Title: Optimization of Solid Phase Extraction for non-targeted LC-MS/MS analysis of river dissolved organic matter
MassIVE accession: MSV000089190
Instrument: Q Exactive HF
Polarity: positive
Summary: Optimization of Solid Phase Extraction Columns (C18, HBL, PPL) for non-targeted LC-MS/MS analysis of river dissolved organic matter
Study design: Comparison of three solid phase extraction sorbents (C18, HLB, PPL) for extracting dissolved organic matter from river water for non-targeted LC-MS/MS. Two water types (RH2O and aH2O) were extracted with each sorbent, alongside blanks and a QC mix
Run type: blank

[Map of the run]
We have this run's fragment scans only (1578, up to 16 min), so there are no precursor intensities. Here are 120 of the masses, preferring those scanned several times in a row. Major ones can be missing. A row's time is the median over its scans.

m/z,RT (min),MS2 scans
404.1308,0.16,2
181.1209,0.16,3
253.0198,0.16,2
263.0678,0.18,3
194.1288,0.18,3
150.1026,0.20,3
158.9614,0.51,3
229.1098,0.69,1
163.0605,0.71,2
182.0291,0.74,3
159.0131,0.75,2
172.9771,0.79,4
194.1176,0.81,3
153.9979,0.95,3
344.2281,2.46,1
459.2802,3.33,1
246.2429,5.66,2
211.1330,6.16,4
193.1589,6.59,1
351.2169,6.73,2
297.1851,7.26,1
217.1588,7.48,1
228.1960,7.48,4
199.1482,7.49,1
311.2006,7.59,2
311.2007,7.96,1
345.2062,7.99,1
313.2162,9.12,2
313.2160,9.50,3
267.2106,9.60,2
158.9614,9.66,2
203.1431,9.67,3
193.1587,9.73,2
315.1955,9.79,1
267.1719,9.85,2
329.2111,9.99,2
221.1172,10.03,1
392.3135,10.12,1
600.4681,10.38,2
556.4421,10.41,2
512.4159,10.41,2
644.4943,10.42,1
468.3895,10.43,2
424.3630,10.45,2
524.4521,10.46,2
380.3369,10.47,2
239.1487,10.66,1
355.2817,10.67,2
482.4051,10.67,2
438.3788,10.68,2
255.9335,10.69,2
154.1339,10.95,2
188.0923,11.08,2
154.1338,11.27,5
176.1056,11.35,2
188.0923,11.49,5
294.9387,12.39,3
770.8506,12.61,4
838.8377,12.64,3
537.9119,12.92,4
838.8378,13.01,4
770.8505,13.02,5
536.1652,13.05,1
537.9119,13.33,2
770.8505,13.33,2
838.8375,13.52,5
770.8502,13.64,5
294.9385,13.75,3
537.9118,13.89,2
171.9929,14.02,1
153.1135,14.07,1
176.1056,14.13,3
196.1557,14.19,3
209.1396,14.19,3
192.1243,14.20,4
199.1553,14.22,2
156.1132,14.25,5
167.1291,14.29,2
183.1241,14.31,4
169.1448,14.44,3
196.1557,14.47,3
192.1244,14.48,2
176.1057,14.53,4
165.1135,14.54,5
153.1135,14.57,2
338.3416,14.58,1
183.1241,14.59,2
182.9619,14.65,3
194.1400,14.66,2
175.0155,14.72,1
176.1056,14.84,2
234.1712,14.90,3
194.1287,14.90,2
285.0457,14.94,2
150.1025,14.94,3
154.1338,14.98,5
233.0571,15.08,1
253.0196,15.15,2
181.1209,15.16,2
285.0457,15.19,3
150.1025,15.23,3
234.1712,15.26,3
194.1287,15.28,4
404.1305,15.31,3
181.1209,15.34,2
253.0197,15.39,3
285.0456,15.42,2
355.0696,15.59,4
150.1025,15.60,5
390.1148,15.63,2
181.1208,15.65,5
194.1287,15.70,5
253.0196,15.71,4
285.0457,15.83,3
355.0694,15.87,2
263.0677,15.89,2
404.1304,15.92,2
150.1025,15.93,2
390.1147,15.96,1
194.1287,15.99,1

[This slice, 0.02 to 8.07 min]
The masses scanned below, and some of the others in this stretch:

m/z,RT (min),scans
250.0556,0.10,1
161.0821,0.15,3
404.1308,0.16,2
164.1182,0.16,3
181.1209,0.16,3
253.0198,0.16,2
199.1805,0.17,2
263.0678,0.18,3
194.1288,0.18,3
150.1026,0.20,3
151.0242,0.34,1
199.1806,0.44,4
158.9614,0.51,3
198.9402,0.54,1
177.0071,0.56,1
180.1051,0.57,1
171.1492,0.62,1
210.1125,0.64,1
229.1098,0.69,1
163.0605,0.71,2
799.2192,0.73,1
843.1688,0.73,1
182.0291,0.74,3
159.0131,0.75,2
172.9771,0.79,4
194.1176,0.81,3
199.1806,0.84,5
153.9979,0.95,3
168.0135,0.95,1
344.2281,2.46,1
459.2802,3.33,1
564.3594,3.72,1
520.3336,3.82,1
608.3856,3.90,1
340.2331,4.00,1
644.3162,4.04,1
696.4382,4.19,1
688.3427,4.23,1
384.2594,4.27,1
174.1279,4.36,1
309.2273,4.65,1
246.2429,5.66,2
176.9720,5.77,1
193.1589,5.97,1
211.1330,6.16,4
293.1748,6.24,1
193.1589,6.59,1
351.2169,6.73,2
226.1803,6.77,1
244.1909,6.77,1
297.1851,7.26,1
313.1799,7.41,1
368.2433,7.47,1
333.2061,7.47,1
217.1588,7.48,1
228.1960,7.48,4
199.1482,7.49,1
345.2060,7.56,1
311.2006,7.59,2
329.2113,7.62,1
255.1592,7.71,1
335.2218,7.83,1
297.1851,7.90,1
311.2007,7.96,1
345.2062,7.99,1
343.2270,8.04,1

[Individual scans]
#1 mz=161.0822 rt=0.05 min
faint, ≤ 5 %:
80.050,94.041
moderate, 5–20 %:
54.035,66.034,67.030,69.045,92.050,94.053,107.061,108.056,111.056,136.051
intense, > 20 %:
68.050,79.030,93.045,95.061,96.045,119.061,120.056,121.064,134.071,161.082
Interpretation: The ion is C8H9N4+. Confidence 1.00.
Annotated peaks:
- 161.082: C8H9N4+ (precursor)
- 134.071: C7H8N3+
- 121.064: C6H7N3+•
- 120.056: C6H6N3+
- 119.061: C7H7N2+
- 108.056: C5H6N3+
- 107.061: C6H7N2+
- 95.061: C5H7N2+
- 94.041: C4H4N3+
- 93.045: C5H5N2+
- 92.050: C6H6N+
- 80.050: C5H6N+
- 79.030: C4H3N2+
- 69.045: C3H5N2+
- 68.050: C4H6N+
- 67.030: C3H3N2+
- 66.034: C4H4N+
- 54.035: C3H4N+

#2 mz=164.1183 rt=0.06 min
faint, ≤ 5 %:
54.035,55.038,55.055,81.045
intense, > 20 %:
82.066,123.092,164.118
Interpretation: The ion is C9H14N3+. Confidence 1.00.
Annotated peaks:
- 164.118: C9H14N3+ (precursor)
- 123.092: C7H11N2+
- 82.066: C5H8N+
- 55.055: C4H7+
- 54.035: C3H4N+

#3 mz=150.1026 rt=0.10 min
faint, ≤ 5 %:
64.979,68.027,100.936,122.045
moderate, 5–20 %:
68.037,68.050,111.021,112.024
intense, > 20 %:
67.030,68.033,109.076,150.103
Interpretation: The ion is C8H12N3+. Confidence 0.97.
Annotated peaks:
- 150.103: C8H12N3+ (precursor)
- 109.076: C6H9N2+
- 68.050: C4H6N+
- 67.030: C3H3N2+

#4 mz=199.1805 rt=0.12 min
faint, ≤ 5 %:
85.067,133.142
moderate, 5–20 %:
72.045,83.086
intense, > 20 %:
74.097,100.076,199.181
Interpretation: Likely formula C11H22N2O ([M+H]+, ion C11H23N2O+). Confidence 0.96. Class: Organic carbonic acids and derivatives.
Chance of each structure for C11H22N2O [M+H]+:
- 3-cyclohexyl-1,1-diethylurea, CCN(CC)C(=O)NC1CCCCC1 20%
- none of these 80%
Annotated peaks:
- 199.181: C11H23N2O+ (precursor)
- 100.076: C5H10NO+
- 83.086: C6H11+
- 74.097: C4H12N+
- 72.045: C3H6NO+

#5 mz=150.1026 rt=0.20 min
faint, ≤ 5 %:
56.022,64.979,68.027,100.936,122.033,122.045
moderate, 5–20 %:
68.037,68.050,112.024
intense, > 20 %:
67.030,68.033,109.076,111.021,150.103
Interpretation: The ion is C8H12N3+. Confidence 0.97.
Annotated peaks:
- 150.103: C8H12N3+ (precursor)
- 109.076: C6H9N2+
- 68.050: C4H6N+
- 67.030: C3H3N2+

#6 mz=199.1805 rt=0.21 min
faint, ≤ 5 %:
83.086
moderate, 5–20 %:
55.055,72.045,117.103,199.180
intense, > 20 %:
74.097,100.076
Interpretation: Likely formula C11H22N2O ([M+H]+, ion C11H23N2O+). Confidence 0.96. Class: Organic carbonic acids and derivatives.
Chance of each structure for C11H22N2O [M+H]+:
- 3-cyclohexyl-1,1-diethylurea, CCN(CC)C(=O)NC1CCCCC1 20%
- none of these 80%
Annotated peaks:
- 199.180: C11H23N2O+ (precursor)
- 117.103: C5H13N2O+
- 100.076: C5H10NO+
- 74.097: C4H12N+
- 72.045: C3H6NO+
- 55.055: C4H7+

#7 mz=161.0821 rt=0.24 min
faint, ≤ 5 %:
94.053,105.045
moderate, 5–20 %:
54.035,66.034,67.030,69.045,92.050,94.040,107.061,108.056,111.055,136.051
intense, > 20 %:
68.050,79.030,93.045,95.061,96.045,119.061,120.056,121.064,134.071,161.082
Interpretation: The ion is C8H9N4+. Confidence 1.00.
Annotated peaks:
- 161.082: C8H9N4+ (precursor)
- 134.071: C7H8N3+
- 121.064: C6H7N3+•
- 120.056: C6H6N3+
- 119.061: C7H7N2+
- 108.056: C5H6N3+
- 107.061: C6H7N2+
- 105.045: C6H5N2+
- 95.061: C5H7N2+
- 94.040: C4H4N3+
- 93.045: C5H5N2+
- 92.050: C6H6N+
- 79.030: C4H3N2+
- 69.045: C3H5N2+
- 68.050: C4H6N+
- 67.030: C3H3N2+
- 66.034: C4H4N+
- 54.035: C3H4N+

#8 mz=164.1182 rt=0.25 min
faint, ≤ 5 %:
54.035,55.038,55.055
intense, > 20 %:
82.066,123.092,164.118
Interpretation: The ion is C9H14N3+. Confidence 1.00.
Annotated peaks:
- 164.118: C9H14N3+ (precursor)
- 123.092: C7H11N2+
- 82.066: C5H8N+
- 55.055: C4H7+
- 54.035: C3H4N+

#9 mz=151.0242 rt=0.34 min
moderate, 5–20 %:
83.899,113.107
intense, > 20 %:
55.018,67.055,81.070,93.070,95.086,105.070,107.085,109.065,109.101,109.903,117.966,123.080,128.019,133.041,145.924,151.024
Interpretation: No formula scored well. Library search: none.

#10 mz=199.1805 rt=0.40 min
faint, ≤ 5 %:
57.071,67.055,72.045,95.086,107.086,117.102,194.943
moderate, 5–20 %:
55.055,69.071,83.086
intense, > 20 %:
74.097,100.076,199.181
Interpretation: Likely formula C11H22N2O ([M+H]+, ion C11H23N2O+). Confidence 0.96. Class: Organic carbonic acids and derivatives.
Chance of each structure for C11H22N2O [M+H]+:
- 3-cyclohexyl-1,1-diethylurea, CCN(CC)C(=O)NC1CCCCC1 20%
- none of these 80%
Annotated peaks:
- 199.181: C11H23N2O+ (precursor)
- 100.076: C5H10NO+
- 83.086: C6H11+
- 74.097: C4H12N+
- 72.045: C3H6NO+
- 69.071: C5H9+
- 55.055: C4H7+

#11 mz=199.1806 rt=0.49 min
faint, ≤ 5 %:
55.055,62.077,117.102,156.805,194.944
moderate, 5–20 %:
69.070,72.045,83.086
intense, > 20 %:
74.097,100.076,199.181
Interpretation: Likely formula C11H22N2O ([M+H]+, ion C11H23N2O+). Confidence 0.96. Class: Organic carbonic acids and derivatives.
Chance of each structure for C11H22N2O [M+H]+:
- 3-cyclohexyl-1,1-diethylurea, CCN(CC)C(=O)NC1CCCCC1 20%
- none of these 80%
Annotated peaks:
- 199.181: C11H23N2O+ (precursor)
- 100.076: C5H10NO+
- 83.086: C6H11+
- 74.097: C4H12N+
- 72.045: C3H6NO+
- 69.070: C5H9+
- 55.055: C4H7+

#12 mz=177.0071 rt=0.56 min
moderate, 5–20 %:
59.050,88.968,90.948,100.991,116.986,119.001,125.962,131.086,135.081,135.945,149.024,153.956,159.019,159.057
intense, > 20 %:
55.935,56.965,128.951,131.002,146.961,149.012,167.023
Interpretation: Likely metal adduct ion. Confidence 0.85.

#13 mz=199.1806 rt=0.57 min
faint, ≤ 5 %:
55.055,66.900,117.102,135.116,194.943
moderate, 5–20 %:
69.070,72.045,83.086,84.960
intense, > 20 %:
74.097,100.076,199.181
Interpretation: Likely formula C11H22N2O ([M+H]+, ion C11H23N2O+). Confidence 0.96. Class: Organic carbonic acids and derivatives.
Chance of each structure for C11H22N2O [M+H]+:
- 3-cyclohexyl-1,1-diethylurea, CCN(CC)C(=O)NC1CCCCC1 20%
- none of these 80%
Annotated peaks:
- 199.181: C11H23N2O+ (precursor)
- 100.076: C5H10NO+
- 83.086: C6H11+
- 74.097: C4H12N+
- 72.045: C3H6NO+
- 69.070: C5H9+

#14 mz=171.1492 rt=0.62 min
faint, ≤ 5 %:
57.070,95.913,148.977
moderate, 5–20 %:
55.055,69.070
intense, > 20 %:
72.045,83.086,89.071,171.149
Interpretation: Likely formula C9H18N2O ([M+H]+, ion C9H19N2O+). Confidence 0.90.
Chance of each structure for C9H18N2O [M+H]+:
- 3-Cyclohexyl-1,1-dimethylurea, CN(C)C(=O)NC1CCCCC1 24%
- none of these 76%
Annotated peaks:
- 171.149: C9H19N2O+ (precursor)
- 89.071: C3H9N2O+
- 83.086: C6H11+
- 72.045: C3H6NO+
- 69.070: C5H9+
- 55.055: C4H7+

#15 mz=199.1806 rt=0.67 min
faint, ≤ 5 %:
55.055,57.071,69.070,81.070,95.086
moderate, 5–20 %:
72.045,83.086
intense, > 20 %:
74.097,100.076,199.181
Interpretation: Likely formula C11H22N2O ([M+H]+, ion C11H23N2O+). Confidence 0.96. Class: Organic carbonic acids and derivatives.
Chance of each structure for C11H22N2O [M+H]+:
- 3-cyclohexyl-1,1-diethylurea, CCN(CC)C(=O)NC1CCCCC1 20%
- none of these 80%
Annotated peaks:
- 199.181: C11H23N2O+ (precursor)
- 100.076: C5H10NO+
- 83.086: C6H11+
- 74.097: C4H12N+
- 72.045: C3H6NO+

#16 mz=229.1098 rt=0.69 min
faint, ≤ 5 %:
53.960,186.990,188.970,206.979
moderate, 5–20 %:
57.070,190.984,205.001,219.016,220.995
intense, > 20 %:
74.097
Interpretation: Fragments with one fitting formula: 74.097 C4H12N+, 57.070 C4H9+. No formula scored well. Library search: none.

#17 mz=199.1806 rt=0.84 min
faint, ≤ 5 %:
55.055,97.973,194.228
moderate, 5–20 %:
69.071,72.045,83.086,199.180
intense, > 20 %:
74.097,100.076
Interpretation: Likely formula C11H22N2O ([M+H]+, ion C11H23N2O+). Confidence 0.96. Class: Organic carbonic acids and derivatives.
Chance of each structure for C11H22N2O [M+H]+:
- 3-cyclohexyl-1,1-diethylurea, CCN(CC)C(=O)NC1CCCCC1 20%
- none of these 80%
Annotated peaks:
- 199.180: C11H23N2O+ (precursor)
- 100.076: C5H10NO+
- 83.086: C6H11+
- 74.097: C4H12N+
- 72.045: C3H6NO+
- 69.071: C5H9+

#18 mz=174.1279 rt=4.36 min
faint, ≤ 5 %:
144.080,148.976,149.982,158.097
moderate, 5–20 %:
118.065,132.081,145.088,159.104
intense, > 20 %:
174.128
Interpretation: Likely 2,2,4-Trimethyl-1,2-dihydroquinoline, CC1=CC(C)(C)Nc2ccccc21 or a close isomer (C12H15N, [M+H]+). Confidence 0.72. Class: Quinolines and derivatives.
Chance of each structure for C12H15N [M+H]+:
- 2,2,4-Trimethyl-1,2-dihydroquinoline, CC1=CC(C)(C)Nc2ccccc21 47%
- none of these 53%
Annotated peaks:
- 174.128: C12H16N+ (precursor)
- 159.104: C11H13N+•
- 158.097: C11H12N+
- 145.088: C10H11N+•
- 144.080: C10H10N+
- 132.081: C9H10N+
- 118.065: C8H8N+

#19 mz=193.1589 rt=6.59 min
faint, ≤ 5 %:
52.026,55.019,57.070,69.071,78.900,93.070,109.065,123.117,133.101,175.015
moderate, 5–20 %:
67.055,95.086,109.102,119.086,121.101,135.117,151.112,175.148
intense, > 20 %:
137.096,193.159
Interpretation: Likely formula C13H20O ([M+H]+, ion C13H21O+). Confidence 0.80.
Chance of each structure for C13H20O [M+H]+:
- Ionone, CC(=O)C=CC1C(C)=CCCC1(C)C 42%
- 3,5,5-trimethyl-6-(2-methylprop-1-enyl)cyclohex-3-en-1-one, CC(C)=CC1C(=O)CC(C)=CC1(C)C 4%
- none of these 54%
Annotated peaks:
- 193.159: C13H21O+ (precursor)
- 175.148: C13H19+
- 151.112: C10H15O+
- 137.096: C9H13O+
- 135.117: C10H15+
- 133.101: C10H13+
- 123.117: C9H15+
- 121.101: C9H13+
- 119.086: C9H11+
- 109.102: C8H13+
- 95.086: C7H11+
- 67.055: C5H7+
- 57.070: C4H9+

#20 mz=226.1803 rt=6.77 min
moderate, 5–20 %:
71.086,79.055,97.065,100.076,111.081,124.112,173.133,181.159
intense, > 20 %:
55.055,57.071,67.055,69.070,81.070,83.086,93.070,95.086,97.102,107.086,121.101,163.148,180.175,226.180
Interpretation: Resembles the [M+H-H2O]+ spectrum of FA 13:1;O2 (m/z 227.1642); the precursor differs by +HN -O. Ion formula C13H24NO2+. Likely change: O replaced by NH (such as acid to amide). The formula is firmer than the structure.
Annotated peaks:
- 226.180: C13H24NO2+ (precursor)
- 181.159: C12H21O+
- 180.175: C12H22N+
- 163.148: C12H19+
- 124.112: C8H14N+
- 121.101: C9H13+
- 111.081: C7H11O+
- 107.086: C8H11+
- 100.076: C5H10NO+
- 97.102: C7H13+
- 97.065: C6H9O+
- 95.086: C7H11+
- 93.070: C7H9+
- 83.086: C6H11+
- 81.070: C6H9+
- 79.055: C6H7+
- 71.086: C5H11+
- 69.070: C5H9+
- 67.055: C5H7+
- 57.071: C4H9+
- 55.055: C4H7+

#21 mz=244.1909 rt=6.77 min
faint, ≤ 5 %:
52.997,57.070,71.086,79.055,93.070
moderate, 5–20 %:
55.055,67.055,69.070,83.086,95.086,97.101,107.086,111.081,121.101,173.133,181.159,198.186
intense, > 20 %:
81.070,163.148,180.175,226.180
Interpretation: Likely formula C13H25NO3 ([M+H]+, ion C13H26NO3+). Confidence 0.97. Class: Fatty Acyls.
Chance of each structure for C13H25NO3 [M+H]+:
- 13-amino-13-oxotridecanoic acid, NC(=O)CCCCCCCCCCCC(=O)O (in silico) 21%
- none of these 79%
Annotated peaks:
- 226.180: C13H24NO2+
- 198.186: C12H24NO+
- 181.159: C12H21O+
- 180.175: C12H22N+
- 173.133: C13H17+
- 163.148: C12H19+
- 121.101: C9H13+
- 111.081: C7H11O+
- 107.086: C8H11+
- 97.101: C7H13+
- 95.086: C7H11+
- 93.070: C7H9+
- 83.086: C6H11+
- 81.070: C6H9+
- 79.055: C6H7+
- 71.086: C5H11+
- 69.070: C5H9+
- 67.055: C5H7+
- 57.070: C4H9+
- 55.055: C4H7+

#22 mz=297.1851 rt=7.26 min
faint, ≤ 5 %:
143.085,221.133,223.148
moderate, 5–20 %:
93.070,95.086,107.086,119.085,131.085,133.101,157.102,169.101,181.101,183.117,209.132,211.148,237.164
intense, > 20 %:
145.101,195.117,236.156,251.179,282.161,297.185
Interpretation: The ion is C20H25O2+. Confidence 1.00. Class: Prenol lipids.
Annotated peaks:
- 297.185: C20H25O2+ (precursor)
- 282.161: C19H22O2+•
- 251.179: C19H23+
- 237.164: C18H21+
- 236.156: C18H20+•
- 223.148: C17H19+
- 221.133: C17H17+
- 211.148: C16H19+
- 209.132: C16H17+
- 195.117: C15H15+
- 183.117: C14H15+
- 181.101: C14H13+
- 169.101: C13H13+
- 157.102: C12H13+
- 145.101: C11H13+
- 133.101: C10H13+
- 131.085: C10H11+
- 119.085: C9H11+
- 107.086: C8H11+
- 95.086: C7H11+
- 93.070: C7H9+

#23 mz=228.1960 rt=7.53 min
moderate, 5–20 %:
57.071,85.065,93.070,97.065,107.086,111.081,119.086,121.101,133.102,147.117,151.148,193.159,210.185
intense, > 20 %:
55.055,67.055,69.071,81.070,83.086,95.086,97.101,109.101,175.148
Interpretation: The ion is C13H26NO2+. Confidence 1.00. Class: Fatty Acyls.
Annotated peaks:
- 210.185: C13H24NO+
- 193.159: C13H21O+
- 175.148: C13H19+
- 151.148: C11H19+
- 147.117: C11H15+
- 133.102: C10H13+
- 121.101: C9H13+
- 119.086: C9H11+
- 111.081: C7H11O+
- 109.101: C8H13+
- 107.086: C8H11+
- 97.101: C7H13+
- 97.065: C6H9O+
- 95.086: C7H11+
- 93.070: C7H9+
- 85.065: C5H9O+
- 83.086: C6H11+
- 81.070: C6H9+
- 69.071: C5H9+
- 67.055: C5H7+
- 57.071: C4H9+
- 55.055: C4H7+

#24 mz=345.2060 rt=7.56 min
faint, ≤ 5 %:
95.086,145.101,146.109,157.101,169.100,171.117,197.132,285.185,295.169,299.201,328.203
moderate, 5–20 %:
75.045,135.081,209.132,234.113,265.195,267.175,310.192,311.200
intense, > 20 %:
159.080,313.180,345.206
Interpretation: The ion is C21H29O4+. Confidence 0.99.
Chance of each structure for C21H28O4 [M+H]+:
- C=C1C(=O)C23CCC4C5(C)CCCC4(OC5=O)C2(C)CCC1(OC)C3 7%
- COC(C)(C)c1ccc2c(c1)C(=O)CC1C(C)(C(=O)O)CCCC21C (in silico) 4%
- none of these 89%
Annotated peaks:
- 345.206: C21H29O4+ (precursor)
- 313.180: C20H25O3+
- 267.175: C19H23O+
- 265.195: C20H25+
- 209.132: C16H17+
- 159.080: C11H11O+
- 145.101: C11H13+
- 135.081: C9H11O+
- 75.045: C3H7O2+

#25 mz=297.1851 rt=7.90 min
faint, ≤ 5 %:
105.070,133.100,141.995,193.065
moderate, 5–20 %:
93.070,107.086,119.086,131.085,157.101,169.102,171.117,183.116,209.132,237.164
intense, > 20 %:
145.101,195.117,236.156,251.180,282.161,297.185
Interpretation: The ion is C20H25O2+. Confidence 1.00. Class: Prenol lipids.
Annotated peaks:
- 297.185: C20H25O2+ (precursor)
- 282.161: C19H22O2+•
- 251.180: C19H23+
- 237.164: C18H21+
- 236.156: C18H20+•
- 209.132: C16H17+
- 195.117: C15H15+
- 171.117: C13H15+
- 169.102: C13H13+
- 157.101: C12H13+
- 145.101: C11H13+
- 133.100: C10H13+
- 131.085: C10H11+
- 119.086: C9H11+
- 107.086: C8H11+
- 105.070: C8H9+
- 93.070: C7H9+

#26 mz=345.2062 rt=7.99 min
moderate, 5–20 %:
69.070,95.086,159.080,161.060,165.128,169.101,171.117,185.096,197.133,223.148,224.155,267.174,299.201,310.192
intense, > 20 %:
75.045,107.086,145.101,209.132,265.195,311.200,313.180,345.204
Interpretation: The ion is C21H29O4+. Confidence 0.99.
Annotated peaks:
- 345.204: C21H29O4+ (precursor)
- 313.180: C20H25O3+
- 299.201: C20H27O2+
- 267.174: C19H23O+
- 265.195: C20H25+
- 223.148: C17H19+
- 209.132: C16H17+
- 197.133: C15H17+
- 185.096: C13H13O+
- 171.117: C13H15+
- 169.101: C13H13+
- 165.128: C11H17O+
- 161.060: C10H9O2+
- 159.080: C11H11O+
- 145.101: C11H13+
- 107.086: C8H11+
- 95.086: C7H11+
- 75.045: C3H7O2+
- 69.070: C5H9+

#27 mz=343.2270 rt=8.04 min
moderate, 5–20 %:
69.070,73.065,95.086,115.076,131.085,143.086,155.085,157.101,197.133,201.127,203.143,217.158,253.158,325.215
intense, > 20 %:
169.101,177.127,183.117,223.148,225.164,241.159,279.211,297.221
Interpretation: The ion is C22H31O3+. Confidence 1.00.
Annotated peaks:
- 297.221: C21H29O+
- 279.211: C21H27+
- 241.159: C17H21O+
- 225.164: C17H21+
- 223.148: C17H19+
- 217.158: C15H21O+
- 203.143: C14H19O+
- 201.127: C14H17O+
- 197.133: C15H17+
- 183.117: C14H15+
- 177.127: C12H17O+
- 169.101: C13H13+
- 157.101: C12H13+
- 155.085: C12H11+
- 143.086: C11H11+
- 131.085: C10H11+
- 115.076: C6H11O2+
- 95.086: C7H11+
- 73.065: C4H9O+
- 69.070: C5H9+

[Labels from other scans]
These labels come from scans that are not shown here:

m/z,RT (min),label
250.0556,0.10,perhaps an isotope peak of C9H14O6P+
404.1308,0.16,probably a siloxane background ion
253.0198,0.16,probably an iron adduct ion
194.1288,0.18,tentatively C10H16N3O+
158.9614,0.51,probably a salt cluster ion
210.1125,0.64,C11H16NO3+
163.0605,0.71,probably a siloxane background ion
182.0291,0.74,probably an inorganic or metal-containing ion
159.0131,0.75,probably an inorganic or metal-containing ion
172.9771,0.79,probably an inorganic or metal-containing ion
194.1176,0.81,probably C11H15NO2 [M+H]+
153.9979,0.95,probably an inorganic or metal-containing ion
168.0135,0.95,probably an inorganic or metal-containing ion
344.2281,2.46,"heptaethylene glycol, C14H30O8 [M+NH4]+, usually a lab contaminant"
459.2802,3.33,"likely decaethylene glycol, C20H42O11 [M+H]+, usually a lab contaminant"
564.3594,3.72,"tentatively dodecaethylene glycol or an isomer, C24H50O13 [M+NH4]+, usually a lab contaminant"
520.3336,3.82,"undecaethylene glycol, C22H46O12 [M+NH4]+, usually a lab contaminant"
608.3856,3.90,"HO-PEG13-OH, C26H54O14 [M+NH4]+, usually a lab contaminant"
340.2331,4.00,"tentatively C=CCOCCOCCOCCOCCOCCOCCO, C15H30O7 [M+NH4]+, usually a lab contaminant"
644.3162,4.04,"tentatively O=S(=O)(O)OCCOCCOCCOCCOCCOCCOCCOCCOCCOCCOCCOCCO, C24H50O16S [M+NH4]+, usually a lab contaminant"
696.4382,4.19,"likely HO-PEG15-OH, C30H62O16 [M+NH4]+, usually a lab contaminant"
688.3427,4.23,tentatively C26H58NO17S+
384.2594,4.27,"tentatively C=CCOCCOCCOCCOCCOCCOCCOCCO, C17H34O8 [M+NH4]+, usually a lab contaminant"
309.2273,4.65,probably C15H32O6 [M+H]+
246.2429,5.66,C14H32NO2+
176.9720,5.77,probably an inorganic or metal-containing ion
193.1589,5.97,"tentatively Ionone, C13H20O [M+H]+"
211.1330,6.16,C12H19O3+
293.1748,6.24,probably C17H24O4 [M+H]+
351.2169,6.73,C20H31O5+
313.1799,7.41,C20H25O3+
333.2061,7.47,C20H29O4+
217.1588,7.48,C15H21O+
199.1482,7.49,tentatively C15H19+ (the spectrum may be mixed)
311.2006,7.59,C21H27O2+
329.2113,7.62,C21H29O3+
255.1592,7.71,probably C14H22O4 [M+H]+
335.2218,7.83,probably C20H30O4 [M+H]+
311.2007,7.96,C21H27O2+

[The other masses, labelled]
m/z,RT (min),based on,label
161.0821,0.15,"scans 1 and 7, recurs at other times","C8H9N4+ (perhaps background, or a peak's tail)"
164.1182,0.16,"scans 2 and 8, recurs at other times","C9H14N3+ (perhaps background, or a peak's tail)"
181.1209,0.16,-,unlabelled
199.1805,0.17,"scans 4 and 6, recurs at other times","probably C11H22N2O [M+H]+ (perhaps background, or a peak's tail)"
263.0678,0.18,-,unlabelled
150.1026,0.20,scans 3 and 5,C8H12N3+
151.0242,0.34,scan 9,unlabelled
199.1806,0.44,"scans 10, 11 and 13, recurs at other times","probably C11H22N2O [M+H]+ (perhaps background, or a peak's tail)"
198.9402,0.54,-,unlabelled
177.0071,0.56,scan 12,probably a metal adduct ion
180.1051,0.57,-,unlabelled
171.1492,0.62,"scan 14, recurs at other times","probably C9H18N2O [M+H]+ (perhaps background, or a peak's tail)"
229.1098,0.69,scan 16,unlabelled
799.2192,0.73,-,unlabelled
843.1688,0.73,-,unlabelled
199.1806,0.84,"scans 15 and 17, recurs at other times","probably C11H22N2O [M+H]+ (perhaps background, or a peak's tail)"
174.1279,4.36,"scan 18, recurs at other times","likely 2,2,4-Trimethyl-1,2-dihydroquinoline or an isomer, C12H15N [M+H]+, usually a lab contaminant (perhaps background, or a peak's tail)"
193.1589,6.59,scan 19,probably C13H20O [M+H]+
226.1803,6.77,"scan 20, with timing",probably [M+H-H2O]+ of the molecule that gives 244.1909 (C13H25NO3)
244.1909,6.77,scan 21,probably C13H25NO3 [M+H]+
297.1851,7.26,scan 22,C20H25O2+
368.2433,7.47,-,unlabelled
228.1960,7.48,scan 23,C13H26NO2+
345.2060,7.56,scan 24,C21H29O4+
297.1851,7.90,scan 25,C20H25O2+
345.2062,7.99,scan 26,C21H29O4+
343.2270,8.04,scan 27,C22H31O3+

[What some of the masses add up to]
- At 6.77 min, 2 masses probably come from one molecule, C13H25NO3: 244.1909 [M+H]+ and 226.1803 [M+H-H2O]+.